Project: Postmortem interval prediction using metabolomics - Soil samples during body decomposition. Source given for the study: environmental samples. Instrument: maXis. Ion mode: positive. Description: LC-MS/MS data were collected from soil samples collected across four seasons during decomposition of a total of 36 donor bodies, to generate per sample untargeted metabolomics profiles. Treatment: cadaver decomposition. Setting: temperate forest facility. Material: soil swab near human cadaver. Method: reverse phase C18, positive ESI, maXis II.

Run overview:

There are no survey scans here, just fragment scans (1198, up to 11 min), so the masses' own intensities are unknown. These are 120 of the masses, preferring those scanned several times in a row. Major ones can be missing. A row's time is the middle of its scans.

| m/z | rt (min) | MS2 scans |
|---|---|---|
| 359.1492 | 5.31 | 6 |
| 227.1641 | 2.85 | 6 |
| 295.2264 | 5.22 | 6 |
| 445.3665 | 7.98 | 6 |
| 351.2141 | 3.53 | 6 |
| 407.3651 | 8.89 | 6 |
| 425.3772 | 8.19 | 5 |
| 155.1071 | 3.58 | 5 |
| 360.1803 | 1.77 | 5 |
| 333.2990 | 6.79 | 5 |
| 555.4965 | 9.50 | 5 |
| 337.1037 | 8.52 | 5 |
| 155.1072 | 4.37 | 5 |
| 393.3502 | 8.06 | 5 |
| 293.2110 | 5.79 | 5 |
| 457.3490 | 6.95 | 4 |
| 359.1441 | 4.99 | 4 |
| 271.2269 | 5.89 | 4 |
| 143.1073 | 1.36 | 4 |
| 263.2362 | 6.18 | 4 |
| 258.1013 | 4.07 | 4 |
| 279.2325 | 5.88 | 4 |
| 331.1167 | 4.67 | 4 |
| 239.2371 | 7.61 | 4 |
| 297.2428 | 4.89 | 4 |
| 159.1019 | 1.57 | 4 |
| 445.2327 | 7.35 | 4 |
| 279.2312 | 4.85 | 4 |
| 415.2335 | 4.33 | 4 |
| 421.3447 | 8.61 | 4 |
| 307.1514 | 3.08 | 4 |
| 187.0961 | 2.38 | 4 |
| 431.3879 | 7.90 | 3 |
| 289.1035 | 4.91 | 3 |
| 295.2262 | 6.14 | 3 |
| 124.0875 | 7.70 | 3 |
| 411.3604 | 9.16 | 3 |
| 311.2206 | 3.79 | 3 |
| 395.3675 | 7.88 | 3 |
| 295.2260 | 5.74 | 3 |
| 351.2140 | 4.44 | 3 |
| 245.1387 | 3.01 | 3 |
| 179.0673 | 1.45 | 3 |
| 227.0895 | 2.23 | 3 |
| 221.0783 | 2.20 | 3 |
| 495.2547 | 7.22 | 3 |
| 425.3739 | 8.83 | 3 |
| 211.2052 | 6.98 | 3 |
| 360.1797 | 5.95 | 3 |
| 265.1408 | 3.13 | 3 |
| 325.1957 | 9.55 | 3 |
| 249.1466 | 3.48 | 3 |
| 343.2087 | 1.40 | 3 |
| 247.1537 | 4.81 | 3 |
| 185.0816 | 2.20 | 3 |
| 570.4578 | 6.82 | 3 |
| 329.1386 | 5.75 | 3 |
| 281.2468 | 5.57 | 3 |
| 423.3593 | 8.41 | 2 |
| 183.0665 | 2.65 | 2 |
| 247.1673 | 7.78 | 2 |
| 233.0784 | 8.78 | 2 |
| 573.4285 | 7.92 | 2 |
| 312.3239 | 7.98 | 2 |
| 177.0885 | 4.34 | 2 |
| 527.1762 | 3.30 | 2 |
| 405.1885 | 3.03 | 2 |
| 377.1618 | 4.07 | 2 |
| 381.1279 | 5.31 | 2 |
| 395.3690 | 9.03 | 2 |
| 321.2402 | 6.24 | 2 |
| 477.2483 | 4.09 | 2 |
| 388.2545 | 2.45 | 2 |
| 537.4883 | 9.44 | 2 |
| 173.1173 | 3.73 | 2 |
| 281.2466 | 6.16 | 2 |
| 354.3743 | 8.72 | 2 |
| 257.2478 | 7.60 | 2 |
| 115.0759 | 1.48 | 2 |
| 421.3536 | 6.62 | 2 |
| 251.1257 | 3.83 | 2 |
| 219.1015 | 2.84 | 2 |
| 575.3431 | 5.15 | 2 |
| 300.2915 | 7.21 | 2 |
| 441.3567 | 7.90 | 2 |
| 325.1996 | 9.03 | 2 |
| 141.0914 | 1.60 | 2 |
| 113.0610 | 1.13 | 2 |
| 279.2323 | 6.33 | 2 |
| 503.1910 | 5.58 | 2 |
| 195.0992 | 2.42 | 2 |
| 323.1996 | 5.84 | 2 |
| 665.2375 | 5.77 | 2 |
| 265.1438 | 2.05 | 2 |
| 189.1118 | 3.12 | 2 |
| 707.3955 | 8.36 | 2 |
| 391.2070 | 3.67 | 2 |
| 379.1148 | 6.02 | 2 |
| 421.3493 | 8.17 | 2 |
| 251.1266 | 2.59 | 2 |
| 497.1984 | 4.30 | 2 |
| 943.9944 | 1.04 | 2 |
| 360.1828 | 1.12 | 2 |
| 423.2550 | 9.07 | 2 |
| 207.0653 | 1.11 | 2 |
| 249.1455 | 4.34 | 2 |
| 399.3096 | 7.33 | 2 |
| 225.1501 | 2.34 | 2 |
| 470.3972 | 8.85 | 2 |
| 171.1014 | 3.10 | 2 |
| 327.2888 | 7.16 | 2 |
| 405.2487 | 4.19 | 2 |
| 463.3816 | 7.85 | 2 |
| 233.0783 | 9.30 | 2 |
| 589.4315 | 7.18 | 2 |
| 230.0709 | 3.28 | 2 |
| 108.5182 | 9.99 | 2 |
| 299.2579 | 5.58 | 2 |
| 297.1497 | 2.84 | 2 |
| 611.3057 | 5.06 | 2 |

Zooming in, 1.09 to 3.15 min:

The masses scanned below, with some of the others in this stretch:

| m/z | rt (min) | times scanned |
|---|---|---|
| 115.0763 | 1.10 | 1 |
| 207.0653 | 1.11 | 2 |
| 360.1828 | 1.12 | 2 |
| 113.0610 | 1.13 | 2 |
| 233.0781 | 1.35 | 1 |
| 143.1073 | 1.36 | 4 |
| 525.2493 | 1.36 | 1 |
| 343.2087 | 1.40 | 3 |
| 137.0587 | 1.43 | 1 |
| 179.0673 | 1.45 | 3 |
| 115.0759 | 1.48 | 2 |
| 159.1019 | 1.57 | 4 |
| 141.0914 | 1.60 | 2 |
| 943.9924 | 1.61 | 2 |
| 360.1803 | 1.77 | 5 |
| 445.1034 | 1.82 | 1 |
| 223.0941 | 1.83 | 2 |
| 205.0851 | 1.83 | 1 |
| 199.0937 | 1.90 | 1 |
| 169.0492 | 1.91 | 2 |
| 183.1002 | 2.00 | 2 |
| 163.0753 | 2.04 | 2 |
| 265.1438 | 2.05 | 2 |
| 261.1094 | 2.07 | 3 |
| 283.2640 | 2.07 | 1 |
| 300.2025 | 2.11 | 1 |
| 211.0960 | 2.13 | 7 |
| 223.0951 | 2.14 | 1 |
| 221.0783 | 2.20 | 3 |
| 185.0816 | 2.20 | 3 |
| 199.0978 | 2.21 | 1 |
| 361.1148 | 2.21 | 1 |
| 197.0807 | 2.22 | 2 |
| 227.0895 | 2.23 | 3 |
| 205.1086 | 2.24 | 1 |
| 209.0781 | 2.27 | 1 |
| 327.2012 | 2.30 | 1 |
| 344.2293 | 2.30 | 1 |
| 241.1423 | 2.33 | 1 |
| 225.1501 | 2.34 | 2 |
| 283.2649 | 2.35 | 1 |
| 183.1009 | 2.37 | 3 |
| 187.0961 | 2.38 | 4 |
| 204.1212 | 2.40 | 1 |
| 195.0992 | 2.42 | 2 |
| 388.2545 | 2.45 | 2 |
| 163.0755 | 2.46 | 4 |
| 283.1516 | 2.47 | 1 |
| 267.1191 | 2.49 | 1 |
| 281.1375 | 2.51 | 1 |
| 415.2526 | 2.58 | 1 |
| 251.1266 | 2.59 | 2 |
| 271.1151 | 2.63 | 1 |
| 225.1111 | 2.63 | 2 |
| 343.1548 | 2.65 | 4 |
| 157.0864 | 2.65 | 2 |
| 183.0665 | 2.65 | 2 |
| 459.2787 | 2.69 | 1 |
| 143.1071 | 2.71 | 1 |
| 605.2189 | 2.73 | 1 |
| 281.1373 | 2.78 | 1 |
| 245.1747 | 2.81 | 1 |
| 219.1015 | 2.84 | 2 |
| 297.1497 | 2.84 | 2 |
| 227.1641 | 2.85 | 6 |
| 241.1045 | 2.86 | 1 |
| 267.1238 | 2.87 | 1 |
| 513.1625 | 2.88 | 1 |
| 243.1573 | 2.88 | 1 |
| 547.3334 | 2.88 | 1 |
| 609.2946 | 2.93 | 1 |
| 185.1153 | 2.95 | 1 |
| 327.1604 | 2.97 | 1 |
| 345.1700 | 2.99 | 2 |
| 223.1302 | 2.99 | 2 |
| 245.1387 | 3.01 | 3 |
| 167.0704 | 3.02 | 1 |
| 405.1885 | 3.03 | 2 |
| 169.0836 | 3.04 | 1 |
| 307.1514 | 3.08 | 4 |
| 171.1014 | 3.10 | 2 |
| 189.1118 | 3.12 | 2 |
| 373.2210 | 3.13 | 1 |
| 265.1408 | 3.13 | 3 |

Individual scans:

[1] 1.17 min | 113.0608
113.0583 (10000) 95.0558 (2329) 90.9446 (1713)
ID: Tentative composition C6H9O2+. This scan alone may not settle the call.

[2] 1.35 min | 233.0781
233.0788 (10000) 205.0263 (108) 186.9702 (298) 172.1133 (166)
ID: Tentative composition C11H14NaO4+. This ion alone may not settle the call.

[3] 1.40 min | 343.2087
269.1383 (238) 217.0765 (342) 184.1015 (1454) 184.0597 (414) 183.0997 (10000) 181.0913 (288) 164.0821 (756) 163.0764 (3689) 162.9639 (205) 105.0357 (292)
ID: Ion formula C16H32NaO6+; adduct and structure open. Confidence 0.97.
Peaks:
163.0764 C10H11O2+

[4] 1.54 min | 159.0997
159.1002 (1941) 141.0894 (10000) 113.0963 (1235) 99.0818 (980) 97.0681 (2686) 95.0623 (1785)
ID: C8H15O3+; most likely C8H14O3 as [M+H]+. No structure assigned. Confidence 0.87.
Peaks:
99.0818 C6H11O+ loss of C2H4O2
113.0963 C7H13O+ loss of CH2O2
141.0894 C8H13O2+ loss of H2O
159.1002 C8H15O3+ precursor
Ranked candidates for C8H14O3 [M+H]+:
0.04 2-oxoethyl hexanoate, CCCCCC(=O)OCC=O
0.03 1-(2-propyl-1,3-dioxolan-2-yl)ethanone, CCCC1(C(C)=O)OCCO1
0.03 3-Oxooctanoic acid, CCCCCC(=O)CC(=O)O
0.90 not listed

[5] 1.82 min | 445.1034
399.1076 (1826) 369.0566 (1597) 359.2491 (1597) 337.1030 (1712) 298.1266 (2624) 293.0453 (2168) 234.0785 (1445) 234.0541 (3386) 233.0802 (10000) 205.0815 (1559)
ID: Tentative composition C20H22NaO10+. This ion alone may not settle the call. Confidence 0.69.
Peaks:
205.0815 C10H14NaO3+
337.1030 C18H18NaO5+
399.1076 C19H20NaO8+ loss of CH2O2

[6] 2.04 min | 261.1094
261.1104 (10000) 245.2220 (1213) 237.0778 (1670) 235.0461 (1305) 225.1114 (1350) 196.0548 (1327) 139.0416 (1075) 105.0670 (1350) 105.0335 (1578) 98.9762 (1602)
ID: Ion formula C13H18NaO4+; adduct and structure open. This ion alone may not settle the call.

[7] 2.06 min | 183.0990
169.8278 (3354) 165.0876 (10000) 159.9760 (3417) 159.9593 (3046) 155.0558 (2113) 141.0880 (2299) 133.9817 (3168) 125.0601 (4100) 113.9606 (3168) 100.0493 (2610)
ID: Tentative composition C10H15O3+. This scan alone may not settle the call.

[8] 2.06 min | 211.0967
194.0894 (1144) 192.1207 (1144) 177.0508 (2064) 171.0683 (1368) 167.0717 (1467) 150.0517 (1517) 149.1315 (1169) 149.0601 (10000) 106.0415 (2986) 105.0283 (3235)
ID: [M+H]+ of C11H14O4, probably 2-(2-Hydroxyethoxy)ethyl benzoate, O=C(OCCOCCO)c1ccccc1. Confidence 0.77. Likely class: Benzene and substituted derivatives. This scan alone may not settle the call.
Peaks:
149.0601 C9H9O2+ (piece *CCOC(=O)c1ccccc1)
167.0717 C9H11O3+ loss of C2H4O
Ranked candidates for C11H14O4 [M+H]+:
0.77 2-(2-Hydroxyethoxy)ethyl benzoate, O=C(OCCOCCO)c1ccccc1
0.23 not listed

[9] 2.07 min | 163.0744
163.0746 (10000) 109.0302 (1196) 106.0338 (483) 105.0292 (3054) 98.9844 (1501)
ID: Ion formula C10H11O2+; adduct and structure open. This scan alone may not settle the call.

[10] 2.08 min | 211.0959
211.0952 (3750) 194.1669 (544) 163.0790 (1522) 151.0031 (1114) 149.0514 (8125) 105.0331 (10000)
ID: Tentative composition C11H15O4+.

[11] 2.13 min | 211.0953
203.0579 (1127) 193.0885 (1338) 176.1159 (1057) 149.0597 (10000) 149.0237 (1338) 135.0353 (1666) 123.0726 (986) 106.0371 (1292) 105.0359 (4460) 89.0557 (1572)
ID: Tentative composition C11H15O4+.

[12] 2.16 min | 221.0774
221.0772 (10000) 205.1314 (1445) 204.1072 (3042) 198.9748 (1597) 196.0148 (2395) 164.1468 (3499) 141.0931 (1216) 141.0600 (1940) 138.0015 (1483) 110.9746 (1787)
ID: Ion formula C10H14NaO4+; adduct and structure open. This ion alone may not settle the call. Much of the strong signal is not assigned to this ion.

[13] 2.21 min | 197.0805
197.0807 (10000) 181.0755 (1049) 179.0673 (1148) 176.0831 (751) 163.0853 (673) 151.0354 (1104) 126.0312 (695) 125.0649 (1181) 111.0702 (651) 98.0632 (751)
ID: Ion formula C10H13O4+; adduct and structure open. This scan alone may not settle the call.

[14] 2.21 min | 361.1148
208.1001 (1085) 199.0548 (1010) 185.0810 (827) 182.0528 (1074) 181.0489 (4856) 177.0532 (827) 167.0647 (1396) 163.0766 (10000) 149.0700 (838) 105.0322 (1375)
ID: Formula candidates: C14H22N2O7P+, score 0.09. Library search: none.

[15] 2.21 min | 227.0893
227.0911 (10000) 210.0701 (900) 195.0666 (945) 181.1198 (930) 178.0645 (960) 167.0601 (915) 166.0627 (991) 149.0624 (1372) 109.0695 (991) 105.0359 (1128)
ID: Tentative composition C11H15O5+. This scan alone may not settle the call.

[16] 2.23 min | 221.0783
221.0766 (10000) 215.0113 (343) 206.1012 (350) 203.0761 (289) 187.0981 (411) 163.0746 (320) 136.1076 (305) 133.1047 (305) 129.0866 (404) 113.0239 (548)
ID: Tentative composition C10H14NaO4+. This ion alone may not settle the call.

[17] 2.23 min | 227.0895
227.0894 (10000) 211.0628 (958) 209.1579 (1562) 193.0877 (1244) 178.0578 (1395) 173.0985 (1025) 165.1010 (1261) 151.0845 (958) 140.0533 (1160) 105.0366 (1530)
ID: Tentative composition C11H15O5+. This scan alone may not settle the call.

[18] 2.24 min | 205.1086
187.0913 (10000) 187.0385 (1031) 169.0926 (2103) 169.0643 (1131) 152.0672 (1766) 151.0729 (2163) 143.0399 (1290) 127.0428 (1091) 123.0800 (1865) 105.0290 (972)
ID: Tentative composition C9H17O5+. This scan alone may not settle the call. Much of the strong signal is not assigned to this ion.

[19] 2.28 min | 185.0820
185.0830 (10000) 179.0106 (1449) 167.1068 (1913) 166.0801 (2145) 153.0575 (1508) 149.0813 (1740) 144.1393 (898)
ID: Ion formula C9H13O4+; adduct and structure open. This scan alone may not settle the call.

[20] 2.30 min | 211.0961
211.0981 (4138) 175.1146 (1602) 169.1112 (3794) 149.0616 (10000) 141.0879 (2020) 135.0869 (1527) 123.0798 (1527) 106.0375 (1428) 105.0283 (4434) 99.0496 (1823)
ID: Ion formula C11H15O4+; adduct and structure open. This scan alone may not settle the call. Much of the strong signal is not assigned to this ion.

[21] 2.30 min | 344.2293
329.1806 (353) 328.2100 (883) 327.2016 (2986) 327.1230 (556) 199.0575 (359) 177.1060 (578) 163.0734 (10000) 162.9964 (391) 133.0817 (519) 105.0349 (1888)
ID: [M+NH4]+ of C14H30O8, probably heptaethylene glycol, OCCOCCOCCOCCOCCOCCOCCO. This scan alone may not settle the call. Confidence 0.89.
Peaks:
105.0349 C7H5O+
163.0734 C10H11O2+
327.2016 C14H31O8+ loss of NH3
Ranked candidates for C14H30O8 [M+NH4]+:
0.89 heptaethylene glycol, OCCOCCOCCOCCOCCOCCOCCO
0.11 not listed

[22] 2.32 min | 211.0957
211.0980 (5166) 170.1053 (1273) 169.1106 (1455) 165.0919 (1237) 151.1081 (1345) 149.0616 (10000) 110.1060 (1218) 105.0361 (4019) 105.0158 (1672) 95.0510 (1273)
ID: Ion formula C11H15O4+; adduct and structure open. This scan alone may not settle the call. Much of the strong signal is not assigned to this ion.

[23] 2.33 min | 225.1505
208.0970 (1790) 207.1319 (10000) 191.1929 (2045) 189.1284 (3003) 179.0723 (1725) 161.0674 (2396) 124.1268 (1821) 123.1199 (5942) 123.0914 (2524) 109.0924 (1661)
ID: Tentative composition C13H21O3+. This scan alone may not settle the call. Much of the strong signal is not assigned to this ion.

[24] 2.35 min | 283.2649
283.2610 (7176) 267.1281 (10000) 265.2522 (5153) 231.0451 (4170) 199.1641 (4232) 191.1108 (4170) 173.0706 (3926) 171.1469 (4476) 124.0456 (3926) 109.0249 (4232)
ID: Tentative composition C18H35O2+. This scan alone may not settle the call. Much of the strong signal is not assigned to this ion.

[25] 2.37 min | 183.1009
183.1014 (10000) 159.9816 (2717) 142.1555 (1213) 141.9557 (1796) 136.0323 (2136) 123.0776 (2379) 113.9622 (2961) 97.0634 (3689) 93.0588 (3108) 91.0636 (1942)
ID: Tentative composition C10H15O3+. This scan alone may not settle the call.

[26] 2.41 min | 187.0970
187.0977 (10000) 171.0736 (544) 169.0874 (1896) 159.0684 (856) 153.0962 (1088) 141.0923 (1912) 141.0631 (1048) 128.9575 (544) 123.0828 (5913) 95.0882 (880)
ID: C9H15O4+; most likely C9H14O4 as [M+H]+. No structure assigned.

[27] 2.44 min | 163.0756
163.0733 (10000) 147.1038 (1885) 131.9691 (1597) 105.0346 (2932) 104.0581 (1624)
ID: Ion formula C10H11O2+; adduct and structure open. This scan alone may not settle the call.

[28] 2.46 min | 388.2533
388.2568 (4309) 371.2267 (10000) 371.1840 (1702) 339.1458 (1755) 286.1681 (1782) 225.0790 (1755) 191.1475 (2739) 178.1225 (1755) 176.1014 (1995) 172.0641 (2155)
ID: Ion formula C16H38NO9+; adduct and structure open. This scan alone may not settle the call. Much of the strong signal is not assigned to this ion.

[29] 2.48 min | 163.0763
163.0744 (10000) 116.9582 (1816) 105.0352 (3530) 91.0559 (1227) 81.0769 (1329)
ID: Ion formula C10H11O2+; adduct and structure open. This scan alone may not settle the call. Confidence 0.91.
Peaks:
91.0559 C7H7+ loss of C3H4O2
105.0352 C7H5O+ loss of C3H6O
163.0744 C10H11O2+ precursor
Ranked candidates:
0.30 Allyl benzoate, C=CCOC(=O)c1ccccc1 as [M+H]+
0.09 Benzoylacetone, CC(=O)CC(=O)c1ccccc1 as [M+H]+
0.05 3-hydroxypropyl benzoate, O=C(OCCCO)c1ccccc1 as [M+H-H2O]+
0.56 not listed

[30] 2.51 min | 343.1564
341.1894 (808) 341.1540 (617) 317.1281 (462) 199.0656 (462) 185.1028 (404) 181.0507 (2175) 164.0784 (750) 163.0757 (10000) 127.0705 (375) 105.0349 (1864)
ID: Tentatively Di(propylene glycol) dibenzoate, CC(COCC(C)OC(=O)c1ccccc1)OC(=O)c1ccccc1 or a related isomer (C20H22O5, [M+H]+). This scan alone may not settle the call. Confidence 0.69.
Peaks:
105.0349 C7H5O+
163.0757 C10H11O2+
181.0507 C9H9O4+
Ranked candidates for C20H22O5 [M+H]+:
0.42 Di(propylene glycol) dibenzoate, CC(COCC(C)OC(=O)c1ccccc1)OC(=O)c1ccccc1
0.04 2-(2-benzoyloxypropoxy)propyl benzoate, CC(COC(=O)c1ccccc1)OCC(C)OC(=O)c1ccccc1
0.54 not listed

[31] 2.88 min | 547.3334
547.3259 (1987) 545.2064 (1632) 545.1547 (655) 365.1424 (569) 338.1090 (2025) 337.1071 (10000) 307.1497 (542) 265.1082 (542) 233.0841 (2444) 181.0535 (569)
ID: Tentative composition C24H51O13+. This scan alone may not settle the call. Much of the strong signal is not assigned to this ion.

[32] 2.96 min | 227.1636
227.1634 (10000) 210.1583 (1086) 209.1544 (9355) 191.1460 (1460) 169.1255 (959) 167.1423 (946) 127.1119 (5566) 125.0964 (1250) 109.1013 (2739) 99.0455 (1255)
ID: C13H23O3+; most likely C13H22O3 as [M+H]+. No structure assigned. Confidence 0.94.
Peaks:
99.0455 C5H7O2+
109.1013 C8H13+
125.0964 C8H13O+
127.1119 C8H15O+
167.1423 C11H19O+ loss of C2H4O2
209.1544 C13H21O2+ loss of H2O
227.1634 C13H23O3+ precursor

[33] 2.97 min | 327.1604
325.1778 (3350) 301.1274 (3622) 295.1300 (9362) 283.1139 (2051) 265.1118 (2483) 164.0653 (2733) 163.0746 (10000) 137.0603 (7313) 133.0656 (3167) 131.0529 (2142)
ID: Tentative composition C20H23O4+.

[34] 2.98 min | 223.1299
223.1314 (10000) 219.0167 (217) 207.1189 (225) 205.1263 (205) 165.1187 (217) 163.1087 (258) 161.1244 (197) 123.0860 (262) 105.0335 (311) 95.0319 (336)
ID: Tentative composition C13H19O3+. This scan alone may not settle the call.

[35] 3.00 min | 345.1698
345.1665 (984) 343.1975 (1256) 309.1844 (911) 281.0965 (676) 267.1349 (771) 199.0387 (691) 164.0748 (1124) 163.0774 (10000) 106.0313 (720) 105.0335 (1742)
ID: Ion formula C20H25O5+; adduct and structure open. This scan alone may not settle the call. Much of the strong signal is not assigned to this ion.

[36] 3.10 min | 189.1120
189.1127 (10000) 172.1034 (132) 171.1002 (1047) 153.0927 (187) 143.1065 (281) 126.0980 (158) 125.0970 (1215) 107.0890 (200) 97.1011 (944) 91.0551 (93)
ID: Neutral formula C9H16O4 ([M+H]+); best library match Azelaic acid, SMILES O=C(O)CCCCCCCC(=O)O. Lipid shorthand: FA 9:1;O2. Compound class: Lipids and lipid-like molecules > Fatty Acyls.
Peaks:
97.1011 C7H13+ loss of C2H4O4
125.0970 C8H13O+ loss of CH2O2 + H2O
143.1065 C8H15O2+ loss of CH2O2
153.0927 C9H13O2+ loss of 2 H2O
171.1002 C9H15O3+ loss of H2O
189.1127 C9H17O4+ precursor

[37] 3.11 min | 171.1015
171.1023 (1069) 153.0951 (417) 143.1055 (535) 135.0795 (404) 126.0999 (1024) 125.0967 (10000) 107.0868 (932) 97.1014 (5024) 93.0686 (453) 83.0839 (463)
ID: Comes out with scan 36, and the two masses fit one molecule, C9H16O4, as [M+H]+ there and [M+H-H2O]+ here. The ion is then C9H15O3+.
Peaks:
83.0839 C6H11+ loss of C3H4O3
93.0686 C7H9+ loss of C2H6O3
97.1014 C7H13+ loss of C2H2O3
107.0868 C8H11+ loss of CH2O2 + H2O
125.0967 C8H13O+ loss of CH2O2
135.0795 C9H11O+ loss of 2 H2O
143.1055 C8H15O2+ loss of CO
171.1023 C9H15O3+ precursor

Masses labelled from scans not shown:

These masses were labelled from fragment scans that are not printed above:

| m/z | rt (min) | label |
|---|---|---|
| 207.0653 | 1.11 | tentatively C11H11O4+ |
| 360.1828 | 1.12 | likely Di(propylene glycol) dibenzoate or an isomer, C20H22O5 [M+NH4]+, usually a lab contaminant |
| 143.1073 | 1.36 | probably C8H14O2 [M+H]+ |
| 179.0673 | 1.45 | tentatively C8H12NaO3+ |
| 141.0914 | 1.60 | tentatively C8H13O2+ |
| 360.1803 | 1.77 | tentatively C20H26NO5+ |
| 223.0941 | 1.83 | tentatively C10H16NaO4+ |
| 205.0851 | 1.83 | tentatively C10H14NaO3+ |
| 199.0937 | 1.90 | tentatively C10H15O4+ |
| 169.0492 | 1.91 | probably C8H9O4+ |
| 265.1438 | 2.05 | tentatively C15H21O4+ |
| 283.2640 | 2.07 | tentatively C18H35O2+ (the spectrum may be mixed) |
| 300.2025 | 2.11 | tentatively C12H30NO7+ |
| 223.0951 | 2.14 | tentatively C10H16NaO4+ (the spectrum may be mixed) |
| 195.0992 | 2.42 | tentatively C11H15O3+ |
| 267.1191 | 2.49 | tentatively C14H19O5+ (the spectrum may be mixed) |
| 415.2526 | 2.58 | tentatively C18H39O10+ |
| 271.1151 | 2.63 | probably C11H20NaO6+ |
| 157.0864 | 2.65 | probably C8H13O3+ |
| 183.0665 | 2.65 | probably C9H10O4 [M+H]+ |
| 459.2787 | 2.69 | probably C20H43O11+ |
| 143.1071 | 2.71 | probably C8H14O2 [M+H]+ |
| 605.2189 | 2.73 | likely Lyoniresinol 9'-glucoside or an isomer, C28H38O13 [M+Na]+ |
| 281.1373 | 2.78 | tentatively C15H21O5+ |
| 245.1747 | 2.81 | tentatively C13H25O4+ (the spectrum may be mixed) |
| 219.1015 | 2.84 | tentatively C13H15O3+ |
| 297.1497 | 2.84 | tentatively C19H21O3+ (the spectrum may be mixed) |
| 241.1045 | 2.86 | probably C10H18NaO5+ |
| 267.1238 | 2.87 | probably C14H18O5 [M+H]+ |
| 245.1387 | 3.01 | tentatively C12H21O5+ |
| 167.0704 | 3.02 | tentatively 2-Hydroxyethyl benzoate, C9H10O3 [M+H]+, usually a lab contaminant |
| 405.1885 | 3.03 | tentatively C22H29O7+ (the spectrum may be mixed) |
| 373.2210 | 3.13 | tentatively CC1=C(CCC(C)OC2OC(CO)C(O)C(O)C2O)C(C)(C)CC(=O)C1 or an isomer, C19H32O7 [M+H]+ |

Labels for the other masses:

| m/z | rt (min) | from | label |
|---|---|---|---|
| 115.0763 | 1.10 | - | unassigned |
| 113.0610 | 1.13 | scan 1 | tentatively C6H9O2+ |
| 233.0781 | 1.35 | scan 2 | tentatively C11H14NaO4+ |
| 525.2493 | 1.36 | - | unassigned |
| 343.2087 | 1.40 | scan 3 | C16H32NaO6+ |
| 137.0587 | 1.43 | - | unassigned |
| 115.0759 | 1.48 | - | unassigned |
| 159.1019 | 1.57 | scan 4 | probably C8H14O3 [M+H]+ |
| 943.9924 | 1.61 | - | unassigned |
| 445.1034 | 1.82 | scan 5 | tentatively C20H22NaO10+ |
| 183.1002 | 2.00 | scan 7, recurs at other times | tentatively C10H15O3+ (perhaps background, or a peak's tail) |
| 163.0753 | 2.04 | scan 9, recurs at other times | probably C10H11O2+ (perhaps background, or a peak's tail) |
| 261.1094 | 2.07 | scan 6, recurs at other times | probably C13H18NaO4+ (perhaps background, or a peak's tail) |
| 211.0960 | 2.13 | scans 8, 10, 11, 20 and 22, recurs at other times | likely 2-(2-Hydroxyethoxy)ethyl benzoate, C11H14O4 [M+H]+, usually a lab contaminant (perhaps background, or a peak's tail) |
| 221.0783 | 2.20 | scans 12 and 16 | probably C10H14NaO4+ (the spectrum may be mixed) |
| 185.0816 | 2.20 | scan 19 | probably C9H13O4+ |
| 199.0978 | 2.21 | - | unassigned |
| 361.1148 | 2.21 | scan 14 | unassigned |
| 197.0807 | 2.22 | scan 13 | probably C10H13O4+ |
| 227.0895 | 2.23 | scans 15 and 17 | tentatively C11H15O5+ |
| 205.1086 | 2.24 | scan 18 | tentatively C9H17O5+ (the spectrum may be mixed) |
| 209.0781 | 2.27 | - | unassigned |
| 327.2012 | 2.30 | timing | probably [M+H]+ of the molecule that gives 344.2293 (likely heptaethylene glycol), usually a lab contaminant |
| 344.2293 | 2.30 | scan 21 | likely heptaethylene glycol, C14H30O8 [M+NH4]+, usually a lab contaminant |
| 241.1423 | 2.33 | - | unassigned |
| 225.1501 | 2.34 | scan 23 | tentatively C13H21O3+ (the spectrum may be mixed) |
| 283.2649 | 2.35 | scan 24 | tentatively C18H35O2+ (the spectrum may be mixed) |
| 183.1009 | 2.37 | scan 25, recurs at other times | tentatively C10H15O3+ (perhaps background, or a peak's tail) |
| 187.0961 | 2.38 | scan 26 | probably C9H14O4 [M+H]+ |
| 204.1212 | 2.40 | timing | probably [M+NH4]+ of the molecule that gives 187.0961 (C9H14O4) |
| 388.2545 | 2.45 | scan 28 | probably C16H38NO9+ (the spectrum may be mixed) |
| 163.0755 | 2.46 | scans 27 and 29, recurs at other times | probably C10H11O2+ (perhaps background, or a peak's tail) |
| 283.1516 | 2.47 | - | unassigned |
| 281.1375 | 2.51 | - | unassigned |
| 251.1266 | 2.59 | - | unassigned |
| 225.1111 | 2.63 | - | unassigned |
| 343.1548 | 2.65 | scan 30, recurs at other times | tentatively Di(propylene glycol) dibenzoate or an isomer, C20H22O5 [M+H]+, usually a lab contaminant (perhaps background, or a peak's tail) |
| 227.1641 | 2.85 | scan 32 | probably C13H22O3 [M+H]+ |
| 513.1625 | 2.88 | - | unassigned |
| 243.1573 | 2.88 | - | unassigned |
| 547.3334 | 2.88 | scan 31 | tentatively C24H51O13+ (the spectrum may be mixed) |
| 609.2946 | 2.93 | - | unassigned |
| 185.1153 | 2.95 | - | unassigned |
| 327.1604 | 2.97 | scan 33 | tentatively C20H23O4+ |
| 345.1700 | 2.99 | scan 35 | probably C20H25O5+ (the spectrum may be mixed) |
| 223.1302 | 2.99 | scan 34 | tentatively C13H19O3+ |
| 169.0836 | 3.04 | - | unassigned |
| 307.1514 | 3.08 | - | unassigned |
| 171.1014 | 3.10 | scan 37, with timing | probably [M+H-H2O]+ of the molecule that gives 189.1118 (putatively Azelaic acid) |
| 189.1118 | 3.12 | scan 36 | putatively Azelaic acid, C9H16O4 [M+H]+ |
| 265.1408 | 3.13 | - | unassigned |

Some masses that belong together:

- At 2.30 min, 2 masses probably come from one molecule, likely heptaethylene glycol (C14H30O8), usually a lab contaminant: 344.2293 [M+NH4]+ and 327.2012 [M+H]+.
- At 2.38 min, 2 masses probably come from one molecule, C9H14O4: 187.0961 [M+H]+ and 204.1212 [M+NH4]+.
- At 3.12 min, 2 masses probably come from one molecule, putatively Azelaic acid (C9H16O4): 189.1118 [M+H]+ and 171.1014 [M+H-H2O]+.